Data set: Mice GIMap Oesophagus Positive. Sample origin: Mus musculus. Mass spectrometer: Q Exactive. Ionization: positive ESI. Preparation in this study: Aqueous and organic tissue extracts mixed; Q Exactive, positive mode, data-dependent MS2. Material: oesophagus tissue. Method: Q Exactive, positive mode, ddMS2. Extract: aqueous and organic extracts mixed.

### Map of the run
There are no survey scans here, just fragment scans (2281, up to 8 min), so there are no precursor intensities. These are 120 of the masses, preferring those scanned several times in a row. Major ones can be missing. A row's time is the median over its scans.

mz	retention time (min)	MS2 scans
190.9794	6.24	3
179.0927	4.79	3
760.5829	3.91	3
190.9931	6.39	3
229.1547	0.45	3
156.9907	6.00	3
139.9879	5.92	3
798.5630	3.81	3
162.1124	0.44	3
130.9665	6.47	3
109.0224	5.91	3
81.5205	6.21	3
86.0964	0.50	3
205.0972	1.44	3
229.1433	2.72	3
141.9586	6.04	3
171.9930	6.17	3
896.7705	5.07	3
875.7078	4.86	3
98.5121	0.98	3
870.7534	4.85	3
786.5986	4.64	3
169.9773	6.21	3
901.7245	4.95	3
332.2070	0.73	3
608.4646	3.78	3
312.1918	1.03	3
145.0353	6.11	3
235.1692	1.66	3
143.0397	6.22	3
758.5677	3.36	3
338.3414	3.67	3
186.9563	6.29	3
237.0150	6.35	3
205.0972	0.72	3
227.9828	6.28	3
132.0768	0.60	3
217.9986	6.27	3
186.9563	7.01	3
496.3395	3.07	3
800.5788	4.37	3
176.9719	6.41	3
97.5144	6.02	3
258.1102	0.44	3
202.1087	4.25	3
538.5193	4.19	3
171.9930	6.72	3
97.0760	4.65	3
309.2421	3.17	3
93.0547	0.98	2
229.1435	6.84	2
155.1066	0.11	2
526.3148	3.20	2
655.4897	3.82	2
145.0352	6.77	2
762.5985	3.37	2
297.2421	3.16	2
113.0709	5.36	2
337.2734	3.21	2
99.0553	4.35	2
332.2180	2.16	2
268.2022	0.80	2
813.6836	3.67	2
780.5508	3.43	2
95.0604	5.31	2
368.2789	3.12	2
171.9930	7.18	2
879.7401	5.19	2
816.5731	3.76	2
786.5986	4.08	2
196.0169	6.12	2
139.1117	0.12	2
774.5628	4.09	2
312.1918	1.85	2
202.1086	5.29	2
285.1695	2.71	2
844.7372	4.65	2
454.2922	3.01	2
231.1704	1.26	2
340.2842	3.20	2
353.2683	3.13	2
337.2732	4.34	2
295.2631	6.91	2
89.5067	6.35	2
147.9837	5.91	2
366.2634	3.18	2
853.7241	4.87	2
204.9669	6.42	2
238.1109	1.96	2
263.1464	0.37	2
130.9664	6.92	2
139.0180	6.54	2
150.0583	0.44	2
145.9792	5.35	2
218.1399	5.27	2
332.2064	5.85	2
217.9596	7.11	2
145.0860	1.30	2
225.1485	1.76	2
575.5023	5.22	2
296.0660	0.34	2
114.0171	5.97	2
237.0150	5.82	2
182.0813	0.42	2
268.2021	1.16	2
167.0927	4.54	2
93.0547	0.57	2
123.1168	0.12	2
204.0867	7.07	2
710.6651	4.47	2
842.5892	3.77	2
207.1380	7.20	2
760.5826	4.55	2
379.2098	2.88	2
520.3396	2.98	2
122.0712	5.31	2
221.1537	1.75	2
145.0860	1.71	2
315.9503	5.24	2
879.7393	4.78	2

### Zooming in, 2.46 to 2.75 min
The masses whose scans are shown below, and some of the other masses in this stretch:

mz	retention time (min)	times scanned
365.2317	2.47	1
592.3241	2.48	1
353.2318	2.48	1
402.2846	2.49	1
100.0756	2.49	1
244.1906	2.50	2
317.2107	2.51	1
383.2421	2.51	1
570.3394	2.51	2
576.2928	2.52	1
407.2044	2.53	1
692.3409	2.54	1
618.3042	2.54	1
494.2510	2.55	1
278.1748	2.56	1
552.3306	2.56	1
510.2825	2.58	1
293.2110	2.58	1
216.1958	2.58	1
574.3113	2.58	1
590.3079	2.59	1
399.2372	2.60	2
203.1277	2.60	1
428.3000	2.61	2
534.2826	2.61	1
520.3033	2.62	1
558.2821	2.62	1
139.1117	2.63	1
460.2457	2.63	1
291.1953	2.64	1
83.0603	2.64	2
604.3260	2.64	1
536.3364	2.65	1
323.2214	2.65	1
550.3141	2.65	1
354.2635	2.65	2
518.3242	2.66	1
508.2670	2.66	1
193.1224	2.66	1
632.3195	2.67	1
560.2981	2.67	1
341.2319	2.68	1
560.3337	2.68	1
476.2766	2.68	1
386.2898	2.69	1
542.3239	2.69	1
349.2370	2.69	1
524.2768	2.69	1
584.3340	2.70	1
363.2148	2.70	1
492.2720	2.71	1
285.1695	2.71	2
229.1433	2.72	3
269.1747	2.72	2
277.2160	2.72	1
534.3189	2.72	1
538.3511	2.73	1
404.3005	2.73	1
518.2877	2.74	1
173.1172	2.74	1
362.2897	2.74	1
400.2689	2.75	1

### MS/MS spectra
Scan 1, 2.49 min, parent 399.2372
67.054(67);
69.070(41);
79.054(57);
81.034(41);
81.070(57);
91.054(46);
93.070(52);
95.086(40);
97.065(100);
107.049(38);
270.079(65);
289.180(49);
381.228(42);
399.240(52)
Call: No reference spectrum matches. Formula: undetermined. Fragments with one fitting formula: 107.049 C7H7O+, 97.065 C6H9O+, 95.086 C7H11+, 93.070 C7H9+, 91.054 C7H7+, 81.070 C6H9+, 81.034 C5H5O+, 79.054 C6H7+, 69.070 C5H9+, 67.054 C5H7+. Often a marker: 91.054 (benzyl or tropylium); isomers are possible.

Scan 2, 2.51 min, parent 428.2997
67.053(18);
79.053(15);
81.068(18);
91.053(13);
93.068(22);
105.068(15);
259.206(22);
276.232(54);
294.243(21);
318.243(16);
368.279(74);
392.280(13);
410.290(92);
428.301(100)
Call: Tentatively the lipid CAR 16:2;O2 (C23H41NO6, [M+H]+). This scan alone may not settle the call.
Annotated peaks: 276.232: C18H30NO+; 294.243: C18H32NO2+; 318.243: C20H32NO2+; 368.279: C21H38NO4+ loss of C2H4O2; 392.280: C23H38NO4+ loss of 2 H2O; 410.290: C23H40NO5+ loss of H2O; 428.301: precursor

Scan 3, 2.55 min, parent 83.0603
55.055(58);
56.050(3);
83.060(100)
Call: Ion C4H7N2+, likely [M+H]+ of C4H6N2; structure open.

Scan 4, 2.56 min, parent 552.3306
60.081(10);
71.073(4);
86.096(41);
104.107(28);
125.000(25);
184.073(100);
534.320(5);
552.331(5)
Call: Tentatively the lipid LPC 18:2;O2 (C26H50NO9P, [M+H]+).
Annotated peaks: 60.081: C3H10N+; 86.096: C5H12N+; 104.107: C5H14NO+; 125.000: C2H6O4P+; 184.073: C5H15NO4P+; 534.320: C26H49NO8P+ loss of H2O; 552.331: precursor

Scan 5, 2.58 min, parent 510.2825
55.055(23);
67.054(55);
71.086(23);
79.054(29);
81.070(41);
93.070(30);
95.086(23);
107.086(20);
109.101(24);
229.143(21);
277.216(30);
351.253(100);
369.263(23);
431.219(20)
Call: Tentative composition C23H45NO9P+. Another ion of the same compound would help confirm this.
Annotated peaks: 55.055: C4H7+; 67.054: C5H7+; 71.086: C5H11+; 79.054: C6H7+; 81.070: C6H9+; 93.070: C7H9+; 95.086: C7H11+; 107.086: C8H11+; 109.101: C8H13+; 229.143: C12H21O4+; 277.216: C18H29O2+; 351.253: C21H35O4+; 369.263: C21H37O5+; 431.219: C21H36O7P+

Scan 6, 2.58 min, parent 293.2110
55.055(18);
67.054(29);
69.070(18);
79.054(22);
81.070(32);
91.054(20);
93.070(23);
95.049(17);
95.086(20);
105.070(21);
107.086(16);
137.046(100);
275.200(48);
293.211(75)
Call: The ion is C18H29O3+. Likely class: Fatty Acyls.
Annotated peaks: 55.055: C4H7+; 67.054: C5H7+; 69.070: C5H9+; 79.054: C6H7+; 81.070: C6H9+; 91.054: C7H7+; 93.070: C7H9+; 95.049: C6H7O+; 95.086: C7H11+; 105.070: C8H9+; 107.086: C8H11+; 275.200: C18H27O2+ loss of H2O; 293.211: precursor

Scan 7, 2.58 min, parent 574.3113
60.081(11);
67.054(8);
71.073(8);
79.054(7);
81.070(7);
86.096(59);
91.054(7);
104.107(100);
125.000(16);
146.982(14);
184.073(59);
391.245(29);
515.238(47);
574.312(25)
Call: Appears at about the same time as scan 4, and the two masses fit one molecule, C26H50NO9P, as [M+H]+ there and [M+Na]+ here. Tentatively the lipid LPC 18:2;O2 (C26H50NO9P, [M+Na]+). This scan alone may not settle the call.
Annotated peaks: 60.081: C3H10N+; 67.054: C5H7+; 79.054: C6H7+; 81.070: C6H9+; 86.096: C5H12N+; 91.054: C7H7+; 104.107: C5H14NO+; 146.982: C2H5NaO4P+; 391.245: C21H36NaO5+; 515.238: C23H41NaO9P+ loss of C3H9N; 574.312: precursor

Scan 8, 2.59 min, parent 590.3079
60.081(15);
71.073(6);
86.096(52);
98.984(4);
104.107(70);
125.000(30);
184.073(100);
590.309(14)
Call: Tentative composition C28H49NO10P+.
Annotated peaks: 60.081: C3H10N+; 86.096: C5H12N+; 98.984: H4O4P+; 104.107: C5H14NO+; 125.000: C2H6O4P+; 184.073: C5H15NO4P+; 590.309: precursor

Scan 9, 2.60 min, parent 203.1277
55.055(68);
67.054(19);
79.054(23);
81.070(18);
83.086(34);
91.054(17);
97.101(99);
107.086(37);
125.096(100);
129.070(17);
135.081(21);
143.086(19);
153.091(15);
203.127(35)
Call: Tentatively COC(=O)CCCCCCCC(=O)O (C10H18O4, [M+H]+).
Structure candidates for C10H18O4 [M+H]+, most likely first: COC(=O)CCCCCCCC(=O)O, p=0.53; Sebacic acid, O=C(O)CCCCCCCCC(=O)O, p=0.09; not listed, p=0.38
Annotated peaks: 55.055: C4H7+; 67.054: C5H7+; 79.054: C6H7+; 81.070: C6H9+; 83.086: C6H11+; 91.054: C7H7+; 97.101: C7H13+; 107.086: C8H11+; 125.096: C8H13O+ loss of C2H6O3; 135.081: C9H11O+; 153.091: C9H13O2+; 203.127: precursor

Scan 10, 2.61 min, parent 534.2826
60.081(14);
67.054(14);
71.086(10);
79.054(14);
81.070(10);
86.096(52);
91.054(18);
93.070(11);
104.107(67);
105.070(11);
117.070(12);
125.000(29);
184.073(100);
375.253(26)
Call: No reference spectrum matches. Ranked ion formulas (unconfirmed): C25H45NO9P+ 0.64. Top candidate: [M+H]+ of C25H44NO9P. If C25H45NO9P+: peaks explained: 375.253 C23H35O4+, 184.073 C5H15NO4P+, 125.000 C2H6O4P+, 117.070 C9H9+, 105.070 C8H9+, 104.107 C5H14NO+, 93.070 C7H9+, 91.054 C7H7+, 86.096 C5H12N+, 81.070 C6H9+, 79.054 C6H7+, 71.086 C5H11+, 67.054 C5H7+, 60.081 C3H10N+.

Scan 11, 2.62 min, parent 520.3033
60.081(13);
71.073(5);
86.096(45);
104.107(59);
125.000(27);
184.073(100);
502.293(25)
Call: Tentatively the lipid LPC 17:3;O (C25H46NO8P, [M+H]+).
Annotated peaks: 60.081: C3H10N+; 86.096: C5H12N+; 104.107: C5H14NO+; 125.000: C2H6O4P+; 184.073: C5H15NO4P+; 502.293: C25H45NO7P+ loss of H2O

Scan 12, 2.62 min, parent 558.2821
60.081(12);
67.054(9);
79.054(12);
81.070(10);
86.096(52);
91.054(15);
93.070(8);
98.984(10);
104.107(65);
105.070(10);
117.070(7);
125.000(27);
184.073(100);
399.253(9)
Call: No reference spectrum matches. Formula: undetermined. Fragments with one fitting formula: 117.070 C9H9+, 105.070 C8H9+, 104.107 C5H14NO+, 93.070 C7H9+, 91.054 C7H7+, 86.096 C5H12N+, 81.070 C6H9+, 79.054 C6H7+, 67.054 C5H7+, 60.081 C3H10N+. Often a marker: 104.107 (choline); isomers are possible.

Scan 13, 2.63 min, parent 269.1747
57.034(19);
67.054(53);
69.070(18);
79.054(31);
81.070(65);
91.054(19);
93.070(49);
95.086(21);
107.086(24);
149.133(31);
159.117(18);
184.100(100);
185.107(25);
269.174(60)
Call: The ion is C15H25O4+.
Annotated peaks: 57.034: C3H5O+; 67.054: C5H7+; 69.070: C5H9+; 79.054: C6H7+; 81.070: C6H9+; 91.054: C7H7+; 93.070: C7H9+; 95.086: C7H11+; 107.086: C8H11+; 149.133: C11H17+; 159.117: C12H15+; 269.174: precursor

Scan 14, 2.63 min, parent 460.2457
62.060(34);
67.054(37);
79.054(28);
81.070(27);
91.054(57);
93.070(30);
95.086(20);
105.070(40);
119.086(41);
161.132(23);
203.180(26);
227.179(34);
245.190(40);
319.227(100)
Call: Tentative composition C22H39NO7P+. Likely class: Glycerophospholipids.
Annotated peaks: 62.060: C2H8NO+; 67.054: C5H7+; 79.054: C6H7+; 81.070: C6H9+; 91.054: C7H7+; 93.070: C7H9+; 95.086: C7H11+; 105.070: C8H9+; 119.086: C9H11+; 161.132: C12H17+; 203.180: C15H23+; 227.179: C17H23+; 245.190: C17H25O+; 319.227: C20H31O3+

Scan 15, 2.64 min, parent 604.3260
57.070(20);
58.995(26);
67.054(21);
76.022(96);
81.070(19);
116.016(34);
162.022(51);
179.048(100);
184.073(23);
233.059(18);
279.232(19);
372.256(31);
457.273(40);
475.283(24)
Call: Ion C28H50N3O9S+, likely [M+H]+ of C28H49N3O9S; structure open. Likely class: Carboxylic acids and derivatives.
Annotated peaks: 57.070: C4H9+; 58.995: C2H3S+; 67.054: C5H7+; 76.022: C2H6NS+; 81.070: C6H9+; 116.016: C4H6NOS+; 162.022: C5H8NO3S+; 279.232: C18H31O2+; 372.256: C20H38NO3S+; 457.273: C23H41N2O5S+; 475.283: C23H43N2O6S+

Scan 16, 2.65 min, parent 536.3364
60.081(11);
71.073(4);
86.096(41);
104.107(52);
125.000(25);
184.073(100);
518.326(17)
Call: Tentatively the lipid LPC 18:2;O (C26H50NO8P, [M+H]+).
Annotated peaks: 60.081: C3H10N+; 86.096: C5H12N+; 104.107: C5H14NO+; 125.000: C2H6O4P+; 184.073: C5H15NO4P+; 518.326: C26H49NO7P+ loss of H2O

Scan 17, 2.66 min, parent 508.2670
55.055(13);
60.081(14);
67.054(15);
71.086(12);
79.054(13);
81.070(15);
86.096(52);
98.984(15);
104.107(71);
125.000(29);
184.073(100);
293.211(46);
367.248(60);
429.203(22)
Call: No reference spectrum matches. Ranked ion formulas (unconfirmed): C23H43NO9P+ 0.82; C28H39NNaO6+ 0.15. Top candidate: [M+H]+ of C23H42NO9P. If C23H43NO9P+: assigned product ions: 429.203 C21H34O7P+, 367.248 C21H35O5+, 293.211 C18H29O3+, 184.073 C5H15NO4P+, 125.000 C2H6O4P+, 104.107 C5H14NO+, 98.984 H4O4P+, 86.096 C5H12N+, 81.070 C6H9+, 79.054 C6H7+, 71.086 C5H11+, 67.054 C5H7+, 60.081 C3H10N+, 55.055 C4H7+. Losses from the precursor: C2H8NO4P to 367.248.

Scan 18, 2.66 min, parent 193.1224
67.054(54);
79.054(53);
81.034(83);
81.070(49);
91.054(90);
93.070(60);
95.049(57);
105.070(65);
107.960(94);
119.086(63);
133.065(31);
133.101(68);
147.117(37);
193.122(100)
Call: The ion is C12H17O2+.
Annotated peaks: 67.054: C5H7+; 79.054: C6H7+; 81.034: C5H5O+; 81.070: C6H9+; 91.054: C7H7+; 93.070: C7H9+; 95.049: C6H7O+ loss of C6H10O; 105.070: C8H9+ loss of C4H8O2; 119.086: C9H11+ loss of C3H6O2; 133.065: C9H9O+ loss of C3H8O; 133.101: C10H13+ loss of C2H4O2; 147.117: C11H15+ loss of CH2O2; 193.122: precursor

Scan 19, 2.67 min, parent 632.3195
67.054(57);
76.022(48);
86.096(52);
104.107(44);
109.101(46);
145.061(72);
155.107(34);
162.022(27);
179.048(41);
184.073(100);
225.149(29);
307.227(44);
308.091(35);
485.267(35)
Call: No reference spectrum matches. Formula: undetermined. Fragments with one fitting formula: 155.107 C9H15O2+, 145.061 C5H9N2O3+, 109.101 C8H13+, 104.107 C5H14NO+, 86.096 C5H12N+, 67.054 C5H7+. Often a marker: 104.107 (choline); isomers are possible.

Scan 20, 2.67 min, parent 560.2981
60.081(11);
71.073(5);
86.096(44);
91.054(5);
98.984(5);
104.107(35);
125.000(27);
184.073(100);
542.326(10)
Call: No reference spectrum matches. Ranked ion formulas (unconfirmed): C27H47NO9P+ 0.71. Top candidate: [M+H]+ of C27H46NO9P. If C27H47NO9P+: assigned product ions: 184.073 C5H15NO4P+, 125.000 C2H6O4P+, 104.107 C5H14NO+, 98.984 H4O4P+, 91.054 C7H7+, 86.096 C5H12N+, 60.081 C3H10N+.

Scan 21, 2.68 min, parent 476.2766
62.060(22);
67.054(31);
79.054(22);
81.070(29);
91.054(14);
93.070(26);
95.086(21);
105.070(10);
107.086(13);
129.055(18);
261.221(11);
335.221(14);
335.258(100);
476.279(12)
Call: LPE 18:3, C23H42NO7P, [M+H]+; lysophosphatidylethanolamine by its class-specific fragments. Double-bond position and branching are not determined.
Annotated peaks: 62.060: C2H8NO+; 67.054: C5H7+; 79.054: C6H7+; 81.070: C6H9+; 91.054: C7H7+; 93.070: C7H9+; 95.086: C7H11+; 105.070: C8H9+; 107.086: C8H11+; 129.055: C6H9O3+; 261.221: C18H29O+; 335.221: C20H31O4+; 335.258: C21H35O3+; 476.279: precursor

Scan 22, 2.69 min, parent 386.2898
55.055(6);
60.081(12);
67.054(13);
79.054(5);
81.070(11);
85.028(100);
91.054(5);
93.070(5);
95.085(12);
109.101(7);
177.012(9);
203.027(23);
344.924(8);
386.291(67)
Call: acylcarnitine; CAR 14:1;O; C21H39NO5; [M+H]+. Only the carbons, unsaturation and extra oxygens of the chain are known.
Annotated peaks: 55.055: C4H7+; 60.081: C3H10N+; 67.054: C5H7+; 79.054: C6H7+; 81.070: C6H9+; 85.028: C4H5O2+; 91.054: C7H7+; 93.070: C7H9+; 95.085: C7H11+; 109.101: C8H13+; 386.291: precursor

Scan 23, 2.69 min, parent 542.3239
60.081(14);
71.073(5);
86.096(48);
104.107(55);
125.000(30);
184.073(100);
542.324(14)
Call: Level 3: LPC 20:5 | C28H48NO7P | [M+H]+.
Annotated peaks: 60.081: C3H10N+; 86.096: C5H12N+; 104.107: C5H14NO+; 125.000: C2H6O4P+; 184.073: C5H15NO4P+; 542.324: precursor

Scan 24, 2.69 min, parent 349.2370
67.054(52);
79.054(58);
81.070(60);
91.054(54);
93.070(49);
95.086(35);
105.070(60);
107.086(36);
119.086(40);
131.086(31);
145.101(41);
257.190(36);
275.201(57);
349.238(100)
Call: The ion is C21H33O4+.
Annotated peaks: 67.054: C5H7+; 79.054: C6H7+; 81.070: C6H9+; 91.054: C7H7+; 93.070: C7H9+; 95.086: C7H11+; 105.070: C8H9+; 107.086: C8H11+; 119.086: C9H11+; 131.086: C10H11+; 145.101: C11H13+; 257.190: C18H25O+ loss of C3H8O3; 275.201: C18H27O2+ loss of C3H6O2; 349.238: precursor

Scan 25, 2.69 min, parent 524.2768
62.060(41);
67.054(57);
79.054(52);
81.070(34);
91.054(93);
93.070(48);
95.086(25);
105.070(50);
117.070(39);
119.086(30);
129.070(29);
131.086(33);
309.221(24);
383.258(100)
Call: Formula only (level 4): C27H42NO7P, [M+H]+.
Annotated peaks: 62.060: C2H8NO+; 67.054: C5H7+; 79.054: C6H7+; 81.070: C6H9+; 91.054: C7H7+; 93.070: C7H9+; 95.086: C7H11+; 105.070: C8H9+; 117.070: C9H9+; 119.086: C9H11+; 129.070: C10H9+; 131.086: C10H11+; 309.221: C22H29O+; 383.258: C25H35O3+

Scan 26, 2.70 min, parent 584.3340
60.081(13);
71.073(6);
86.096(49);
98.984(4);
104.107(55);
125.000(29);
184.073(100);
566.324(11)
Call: Tentatively the lipid LPC 22:6;O (C30H50NO8P, [M+H]+).
Annotated peaks: 60.081: C3H10N+; 86.096: C5H12N+; 98.984: H4O4P+; 104.107: C5H14NO+; 125.000: C2H6O4P+; 184.073: C5H15NO4P+; 566.324: C30H49NO7P+ loss of H2O

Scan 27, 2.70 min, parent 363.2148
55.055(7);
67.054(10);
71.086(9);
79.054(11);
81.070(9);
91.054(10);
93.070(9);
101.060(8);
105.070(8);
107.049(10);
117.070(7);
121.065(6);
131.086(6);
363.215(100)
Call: Level 4: C21H31O5+.
Annotated peaks: 55.055: C4H7+; 67.054: C5H7+; 71.086: C5H11+; 79.054: C6H7+; 81.070: C6H9+; 91.054: C7H7+; 93.070: C7H9+; 101.060: C5H9O2+; 105.070: C8H9+; 107.049: C7H7O+; 117.070: C9H9+; 121.065: C8H9O+; 131.086: C10H11+; 363.215: precursor

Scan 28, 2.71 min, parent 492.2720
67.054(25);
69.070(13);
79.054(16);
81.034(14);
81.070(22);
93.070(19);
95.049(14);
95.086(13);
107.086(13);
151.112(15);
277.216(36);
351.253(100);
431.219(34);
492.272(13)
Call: Tentative composition C23H43NO8P+. Likely class: Glycerophospholipids.
Annotated peaks: 67.054: C5H7+; 69.070: C5H9+; 79.054: C6H7+; 81.034: C5H5O+; 81.070: C6H9+; 93.070: C7H9+; 95.049: C6H7O+; 95.086: C7H11+; 107.086: C8H11+; 151.112: C10H15O+; 277.216: C18H29O2+; 351.253: C21H35O4+; 431.219: C21H36O7P+ loss of C2H7NO; 492.272: precursor

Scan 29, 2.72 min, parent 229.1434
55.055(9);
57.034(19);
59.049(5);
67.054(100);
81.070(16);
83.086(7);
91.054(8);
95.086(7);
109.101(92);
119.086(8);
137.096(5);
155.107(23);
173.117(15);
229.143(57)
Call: The ion is C12H21O4+.
Annotated peaks: 55.055: C4H7+; 57.034: C3H5O+; 59.049: C3H7O+; 67.054: C5H7+; 81.070: C6H9+; 83.086: C6H11+; 91.054: C7H7+; 95.086: C7H11+; 109.101: C8H13+; 119.086: C9H11+; 137.096: C9H13O+ loss of C3H8O3; 155.107: C9H15O2+ loss of C3H6O2; 173.117: C9H17O3+ loss of C3H4O; 229.143: precursor

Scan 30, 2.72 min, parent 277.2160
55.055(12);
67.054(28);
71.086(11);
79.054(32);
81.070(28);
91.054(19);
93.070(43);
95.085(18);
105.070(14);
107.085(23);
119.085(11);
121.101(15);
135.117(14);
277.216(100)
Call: The ion is C18H29O2+.
Annotated peaks: 55.055: C4H7+; 67.054: C5H7+; 71.086: C5H11+; 79.054: C6H7+; 81.070: C6H9+; 91.054: C7H7+; 93.070: C7H9+; 95.085: C7H11+; 105.070: C8H9+; 107.085: C8H11+; 119.085: C9H11+; 121.101: C9H13+; 135.117: C10H15+; 277.216: precursor

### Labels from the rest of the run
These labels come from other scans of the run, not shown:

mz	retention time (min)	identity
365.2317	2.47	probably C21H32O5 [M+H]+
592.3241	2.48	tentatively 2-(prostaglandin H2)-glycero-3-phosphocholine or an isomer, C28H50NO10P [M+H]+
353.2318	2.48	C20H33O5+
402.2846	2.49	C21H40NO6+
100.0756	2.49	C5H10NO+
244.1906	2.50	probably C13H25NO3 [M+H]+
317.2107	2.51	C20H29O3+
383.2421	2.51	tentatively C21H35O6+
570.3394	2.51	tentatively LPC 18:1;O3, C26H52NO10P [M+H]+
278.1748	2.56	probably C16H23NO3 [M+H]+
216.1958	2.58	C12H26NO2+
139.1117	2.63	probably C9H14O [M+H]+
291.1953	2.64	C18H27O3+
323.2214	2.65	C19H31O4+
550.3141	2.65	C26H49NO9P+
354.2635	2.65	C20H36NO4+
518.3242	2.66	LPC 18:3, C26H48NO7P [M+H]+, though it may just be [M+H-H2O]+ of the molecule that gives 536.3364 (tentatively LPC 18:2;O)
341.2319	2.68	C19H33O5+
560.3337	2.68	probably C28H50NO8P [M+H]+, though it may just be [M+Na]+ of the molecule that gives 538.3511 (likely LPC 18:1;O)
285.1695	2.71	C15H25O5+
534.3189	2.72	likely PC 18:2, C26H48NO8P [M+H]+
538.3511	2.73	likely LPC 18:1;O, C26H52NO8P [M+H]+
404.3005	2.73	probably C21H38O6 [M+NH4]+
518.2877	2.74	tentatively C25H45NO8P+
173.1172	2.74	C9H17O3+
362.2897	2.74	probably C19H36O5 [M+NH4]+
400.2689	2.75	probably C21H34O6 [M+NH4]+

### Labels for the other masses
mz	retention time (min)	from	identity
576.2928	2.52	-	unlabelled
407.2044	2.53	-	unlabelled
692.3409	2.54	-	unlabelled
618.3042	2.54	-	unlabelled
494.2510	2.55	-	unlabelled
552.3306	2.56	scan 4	tentatively LPC 18:2;O2, C26H50NO9P [M+H]+
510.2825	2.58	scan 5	tentatively C23H45NO9P+
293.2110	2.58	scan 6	C18H29O3+
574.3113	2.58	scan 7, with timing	probably [M+Na]+ of the molecule that gives 552.3306 (tentatively LPC 18:2;O2)
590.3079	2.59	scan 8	tentatively C28H49NO10P+
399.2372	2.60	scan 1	unlabelled
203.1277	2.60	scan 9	tentatively COC(=O)CCCCCCCC(=O)O, C10H18O4 [M+H]+
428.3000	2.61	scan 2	tentatively CAR 16:2;O2, C23H41NO6 [M+H]+
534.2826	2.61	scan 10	unlabelled
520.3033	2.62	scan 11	tentatively LPC 17:3;O, C25H46NO8P [M+H]+
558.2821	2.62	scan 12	unlabelled
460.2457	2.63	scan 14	tentatively C22H39NO7P+
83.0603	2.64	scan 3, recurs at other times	probably C4H6N2 [M+H]+ (perhaps background, or a peak's tail)
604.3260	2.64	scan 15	probably C28H49N3O9S [M+H]+
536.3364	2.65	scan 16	tentatively LPC 18:2;O, C26H50NO8P [M+H]+
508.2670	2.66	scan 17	unlabelled
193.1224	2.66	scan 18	C12H17O2+
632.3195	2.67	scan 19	unlabelled
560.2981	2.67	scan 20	unlabelled
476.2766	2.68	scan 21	LPE 18:3, C23H42NO7P [M+H]+
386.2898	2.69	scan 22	CAR 14:1;O, C21H39NO5 [M+H]+
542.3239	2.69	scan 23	LPC 20:5, C28H48NO7P [M+H]+
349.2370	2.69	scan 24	C21H33O4+
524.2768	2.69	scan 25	probably C27H42NO7P [M+H]+
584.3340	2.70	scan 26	tentatively LPC 22:6;O, C30H50NO8P [M+H]+
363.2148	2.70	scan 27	C21H31O5+
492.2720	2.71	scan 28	tentatively C23H43NO8P+
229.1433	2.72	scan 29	C12H21O4+
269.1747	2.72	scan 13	C15H25O4+
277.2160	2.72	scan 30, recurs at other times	C18H29O2+ (perhaps background, or a peak's tail)

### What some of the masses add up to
- At 2.56 min, 2 masses probably come from one molecule, tentatively LPC 18:2;O2 (C26H50NO9P): 552.3306 [M+H]+ and 574.3113 [M+Na]+.